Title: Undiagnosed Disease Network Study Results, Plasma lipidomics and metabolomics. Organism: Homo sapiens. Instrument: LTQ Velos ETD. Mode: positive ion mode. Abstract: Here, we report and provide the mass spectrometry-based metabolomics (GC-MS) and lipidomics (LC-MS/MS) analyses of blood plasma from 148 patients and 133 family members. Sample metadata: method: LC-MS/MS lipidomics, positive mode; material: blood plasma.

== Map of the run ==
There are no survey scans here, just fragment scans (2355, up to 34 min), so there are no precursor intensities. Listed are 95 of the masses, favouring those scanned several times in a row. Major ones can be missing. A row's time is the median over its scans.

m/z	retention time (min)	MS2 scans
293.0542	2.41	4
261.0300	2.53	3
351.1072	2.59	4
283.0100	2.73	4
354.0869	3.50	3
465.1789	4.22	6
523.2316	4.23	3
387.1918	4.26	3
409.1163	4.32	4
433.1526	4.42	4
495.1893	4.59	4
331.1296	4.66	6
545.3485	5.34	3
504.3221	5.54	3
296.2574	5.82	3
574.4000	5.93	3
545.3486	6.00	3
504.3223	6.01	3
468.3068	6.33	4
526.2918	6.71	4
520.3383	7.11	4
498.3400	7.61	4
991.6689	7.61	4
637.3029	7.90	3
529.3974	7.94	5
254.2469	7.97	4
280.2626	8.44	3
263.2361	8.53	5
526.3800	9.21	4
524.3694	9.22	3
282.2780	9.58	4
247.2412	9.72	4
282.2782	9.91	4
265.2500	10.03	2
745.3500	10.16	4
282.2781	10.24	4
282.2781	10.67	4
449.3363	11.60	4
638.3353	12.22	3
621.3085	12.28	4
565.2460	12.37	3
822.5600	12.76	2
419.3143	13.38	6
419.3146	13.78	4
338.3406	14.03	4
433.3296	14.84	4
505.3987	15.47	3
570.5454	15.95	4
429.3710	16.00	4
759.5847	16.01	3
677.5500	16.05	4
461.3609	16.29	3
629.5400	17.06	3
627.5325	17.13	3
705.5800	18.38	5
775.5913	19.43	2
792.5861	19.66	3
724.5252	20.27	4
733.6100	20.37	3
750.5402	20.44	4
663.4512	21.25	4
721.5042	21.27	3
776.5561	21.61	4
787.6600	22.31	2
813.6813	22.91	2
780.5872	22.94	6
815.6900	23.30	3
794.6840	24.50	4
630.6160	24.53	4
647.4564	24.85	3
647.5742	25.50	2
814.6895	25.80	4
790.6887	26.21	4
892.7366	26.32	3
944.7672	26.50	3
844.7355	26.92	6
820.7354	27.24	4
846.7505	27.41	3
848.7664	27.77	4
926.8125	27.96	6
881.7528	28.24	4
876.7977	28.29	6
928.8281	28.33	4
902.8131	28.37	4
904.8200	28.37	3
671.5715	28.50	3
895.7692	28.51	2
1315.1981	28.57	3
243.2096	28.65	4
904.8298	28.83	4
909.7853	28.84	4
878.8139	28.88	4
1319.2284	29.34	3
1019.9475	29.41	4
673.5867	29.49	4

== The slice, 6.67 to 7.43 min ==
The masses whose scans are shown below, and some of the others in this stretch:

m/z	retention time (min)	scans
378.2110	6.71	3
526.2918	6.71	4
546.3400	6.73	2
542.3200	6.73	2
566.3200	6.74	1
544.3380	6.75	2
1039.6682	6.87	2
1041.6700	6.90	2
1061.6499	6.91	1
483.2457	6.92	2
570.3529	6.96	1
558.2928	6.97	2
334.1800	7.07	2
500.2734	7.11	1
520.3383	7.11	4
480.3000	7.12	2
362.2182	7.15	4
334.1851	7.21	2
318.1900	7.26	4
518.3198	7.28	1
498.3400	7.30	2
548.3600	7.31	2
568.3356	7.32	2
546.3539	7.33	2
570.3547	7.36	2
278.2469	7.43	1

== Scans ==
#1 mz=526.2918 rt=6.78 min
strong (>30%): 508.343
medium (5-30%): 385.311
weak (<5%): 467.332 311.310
Ion formula probably C27H45NO7P+. This scan alone may not settle the call.

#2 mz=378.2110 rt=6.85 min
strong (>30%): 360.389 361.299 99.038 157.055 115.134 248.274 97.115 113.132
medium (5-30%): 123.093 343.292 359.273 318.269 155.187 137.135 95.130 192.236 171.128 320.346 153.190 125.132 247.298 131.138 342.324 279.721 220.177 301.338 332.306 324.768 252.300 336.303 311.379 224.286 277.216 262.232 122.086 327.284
Fragments with one fitting formula: 125.132 C9H17+, 113.132 C8H17+.

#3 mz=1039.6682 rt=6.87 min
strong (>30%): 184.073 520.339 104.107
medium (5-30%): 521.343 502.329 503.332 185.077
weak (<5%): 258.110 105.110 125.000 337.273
Ion formula probably C52H101N2O14P2+.
Peak assignments: m/z 104.107 C5H14NO+; m/z 184.073 C5H15NO4P+

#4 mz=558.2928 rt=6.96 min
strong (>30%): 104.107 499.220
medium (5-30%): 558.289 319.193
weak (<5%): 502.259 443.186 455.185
Ion formula probably C26H50KNO7P+. This ion alone may not settle the call.
Peak assignments: m/z 104.107 C5H14NO+; m/z 499.220 C23H41KO7P+ loss of C3H9N; m/z 558.289 precursor

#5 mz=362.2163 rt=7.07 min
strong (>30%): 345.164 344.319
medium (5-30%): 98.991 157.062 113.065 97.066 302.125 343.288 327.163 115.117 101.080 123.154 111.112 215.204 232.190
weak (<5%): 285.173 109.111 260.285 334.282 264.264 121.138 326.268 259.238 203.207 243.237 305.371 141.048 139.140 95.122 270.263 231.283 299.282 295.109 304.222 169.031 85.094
Composition C17H32NO7+; not identified further. This scan alone may not settle the call.

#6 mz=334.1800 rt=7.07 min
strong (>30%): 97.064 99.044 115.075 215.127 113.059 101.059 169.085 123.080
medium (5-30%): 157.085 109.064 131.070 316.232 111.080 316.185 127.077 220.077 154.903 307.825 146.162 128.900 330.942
Fragments with one fitting formula: 157.085 C8H13O3+, 131.070 C6H11O3+, 115.075 C6H11O2+, 113.059 C6H9O2+, 111.080 C7H11O+, 101.059 C5H9O2+, 99.044 C5H7O2+, 97.064 C6H9O+. Candidate ion formulas, none certain: C22H24NO2+, score 0.12.

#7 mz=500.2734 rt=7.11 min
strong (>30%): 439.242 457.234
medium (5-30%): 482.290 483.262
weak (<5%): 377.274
Composition C23H44NNaO7P+; not identified further. This scan alone may not settle the call.

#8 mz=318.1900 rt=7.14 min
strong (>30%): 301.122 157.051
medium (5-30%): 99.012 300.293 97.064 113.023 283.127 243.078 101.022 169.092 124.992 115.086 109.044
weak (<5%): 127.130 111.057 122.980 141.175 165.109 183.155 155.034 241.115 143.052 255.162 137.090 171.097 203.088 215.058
Composition C15H28NO6+; not identified further. This scan alone may not settle the call. Some main peaks are unassigned, so the spectrum may be mixed.

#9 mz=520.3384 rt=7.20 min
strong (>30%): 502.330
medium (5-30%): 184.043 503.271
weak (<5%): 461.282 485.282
A weak lead: LPC 18:2, C26H51NO7P, [M]+. This scan alone may not settle the call.
Peak assignments: m/z 502.330 C26H49NO6P+ loss of H2O

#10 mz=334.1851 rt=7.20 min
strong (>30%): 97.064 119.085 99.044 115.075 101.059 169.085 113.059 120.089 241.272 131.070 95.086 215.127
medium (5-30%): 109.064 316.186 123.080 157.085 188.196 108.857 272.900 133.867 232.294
Likely formula C15H24O7 ([M+NH4]+, ion C15H28NO7+). This scan alone may not settle the call.
Peak assignments: m/z 95.086 C7H11+; m/z 97.064 C6H9O+; m/z 99.044 C5H7O2+; m/z 101.059 C5H9O2+; m/z 109.064 C7H9O+; m/z 113.059 C6H9O2+; m/z 115.075 C6H11O2+; m/z 119.085 C9H11+; m/z 123.080 C8H11O+; m/z 131.070 C6H11O3+; m/z 157.085 C8H13O3+; m/z 169.085 C9H13O3+; m/z 215.127 C11H19O4+

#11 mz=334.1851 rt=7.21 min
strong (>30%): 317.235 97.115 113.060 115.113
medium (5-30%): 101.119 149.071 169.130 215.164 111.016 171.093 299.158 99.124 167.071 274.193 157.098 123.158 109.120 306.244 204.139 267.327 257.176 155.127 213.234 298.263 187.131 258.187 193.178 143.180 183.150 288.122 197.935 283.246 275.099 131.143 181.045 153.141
Composition C15H28NO7+; not identified further. This scan alone may not settle the call.

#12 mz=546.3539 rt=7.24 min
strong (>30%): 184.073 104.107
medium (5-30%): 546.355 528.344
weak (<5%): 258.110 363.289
LPC 20:3, C28H52NO7P, [M+H]+; lysophosphatidylcholine by its class-specific fragments.
Peak assignments: m/z 104.107 C5H14NO+; m/z 184.073 C5H15NO4P+; m/z 528.344 C28H51NO6P+ loss of H2O; m/z 546.355 precursor

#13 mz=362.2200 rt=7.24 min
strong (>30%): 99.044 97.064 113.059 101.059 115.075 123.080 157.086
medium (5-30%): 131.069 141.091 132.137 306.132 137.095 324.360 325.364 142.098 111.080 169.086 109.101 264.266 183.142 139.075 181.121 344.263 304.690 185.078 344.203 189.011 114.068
Fragments with one fitting formula: 169.086 C9H13O3+, 157.086 C8H13O3+, 141.091 C8H13O2+, 132.137 C7H18NO+, 123.080 C8H11O+, 115.075 C6H11O2+, 113.059 C6H9O2+, 109.101 C8H13+, 101.059 C5H9O2+, 99.044 C5H7O2+, 97.064 C6H9O+.

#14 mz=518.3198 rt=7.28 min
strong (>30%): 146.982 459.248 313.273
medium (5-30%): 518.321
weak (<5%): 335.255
A weak lead: LPC 16:0, C24H50NO7P, [M+Na]+.
Peak assignments: m/z 146.982 C2H5NaO4P+; m/z 313.273 C19H37O3+; m/z 459.248 C21H41NaO7P+ loss of C3H9N; m/z 518.321 precursor

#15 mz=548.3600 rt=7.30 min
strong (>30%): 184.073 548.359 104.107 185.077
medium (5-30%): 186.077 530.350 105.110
A weak lead: LPC 20:3, C28H52NO7P, [M+H]+. The selected precursor is its M+2 isotope peak.

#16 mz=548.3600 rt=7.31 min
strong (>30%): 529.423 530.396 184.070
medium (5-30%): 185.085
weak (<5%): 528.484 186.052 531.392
Composition C28H53NO7P+; not identified further. The selected precursor is its M+2 isotope peak.

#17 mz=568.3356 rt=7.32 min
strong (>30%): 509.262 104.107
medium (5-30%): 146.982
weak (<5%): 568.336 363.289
Appears at about the same time as scan 12, and the two masses fit one molecule, C28H52NO7P, as [M+H]+ there and [M+Na]+ here. That would make the ion C28H52NNaO7P+.
Peak assignments: m/z 104.107 C5H14NO+; m/z 146.982 C2H5NaO4P+; m/z 509.262 C25H43NaO7P+ loss of C3H9N; m/z 568.336 precursor

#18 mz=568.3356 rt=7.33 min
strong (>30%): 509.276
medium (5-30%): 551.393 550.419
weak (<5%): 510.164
Elutes with scan 12, and the two masses fit one molecule, C28H52NO7P, as [M+H]+ there and [M+Na]+ here. So this ion is probably C28H52NNaO7P+.

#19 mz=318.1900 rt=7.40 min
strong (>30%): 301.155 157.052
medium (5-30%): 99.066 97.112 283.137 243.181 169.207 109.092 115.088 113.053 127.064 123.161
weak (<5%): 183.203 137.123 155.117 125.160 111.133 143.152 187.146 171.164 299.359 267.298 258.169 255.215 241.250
Composition C15H28NO6+; not identified further. This scan alone may not settle the call.

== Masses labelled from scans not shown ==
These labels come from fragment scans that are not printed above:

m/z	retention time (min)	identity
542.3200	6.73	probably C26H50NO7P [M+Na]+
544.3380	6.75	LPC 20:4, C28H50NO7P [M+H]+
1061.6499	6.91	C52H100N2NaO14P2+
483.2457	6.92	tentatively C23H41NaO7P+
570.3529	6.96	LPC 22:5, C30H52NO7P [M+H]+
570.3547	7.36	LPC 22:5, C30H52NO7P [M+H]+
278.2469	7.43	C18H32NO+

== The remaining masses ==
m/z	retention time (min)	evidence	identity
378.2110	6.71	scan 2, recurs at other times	unlabelled (perhaps background, or a peak's tail)
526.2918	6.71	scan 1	tentatively C27H45NO7P+
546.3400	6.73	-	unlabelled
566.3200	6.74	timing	probably [M+Na]+ of the molecule that gives 544.3380 (LPC 20:4)
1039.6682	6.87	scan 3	tentatively C52H101N2O14P2+
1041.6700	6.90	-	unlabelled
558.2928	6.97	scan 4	tentatively C26H50KNO7P+
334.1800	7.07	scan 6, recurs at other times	unlabelled (perhaps background, or a peak's tail)
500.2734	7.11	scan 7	probably C23H44NNaO7P+
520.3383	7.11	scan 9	tentatively LPC 18:2, C26H51NO7P [M]+
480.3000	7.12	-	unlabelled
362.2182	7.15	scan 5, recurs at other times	probably C17H32NO7+ (perhaps background, or a peak's tail)
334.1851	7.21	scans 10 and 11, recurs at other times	probably C15H24O7 [M+NH4]+ (perhaps background, or a peak's tail)
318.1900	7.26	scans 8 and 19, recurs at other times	probably C15H28NO6+ (the spectrum may be mixed) (perhaps background, or a peak's tail)
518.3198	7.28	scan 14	tentatively LPC 16:0, C24H50NO7P [M+Na]+
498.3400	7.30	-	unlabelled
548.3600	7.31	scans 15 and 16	perhaps an isotope peak of C28H53NO7P+
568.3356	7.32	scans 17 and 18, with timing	probably [M+Na]+ of the molecule that gives 546.3539 (LPC 20:3)
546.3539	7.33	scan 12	LPC 20:3, C28H52NO7P [M+H]+

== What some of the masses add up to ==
- At 6.75 min, 2 masses probably come from one molecule, LPC 20:4 (C28H50NO7P): 544.3380 [M+H]+ and 566.3200 [M+Na]+.
- At 7.33 min, 2 masses probably come from one molecule, LPC 20:3 (C28H52NO7P): 546.3539 [M+H]+ and 568.3356 [M+Na]+.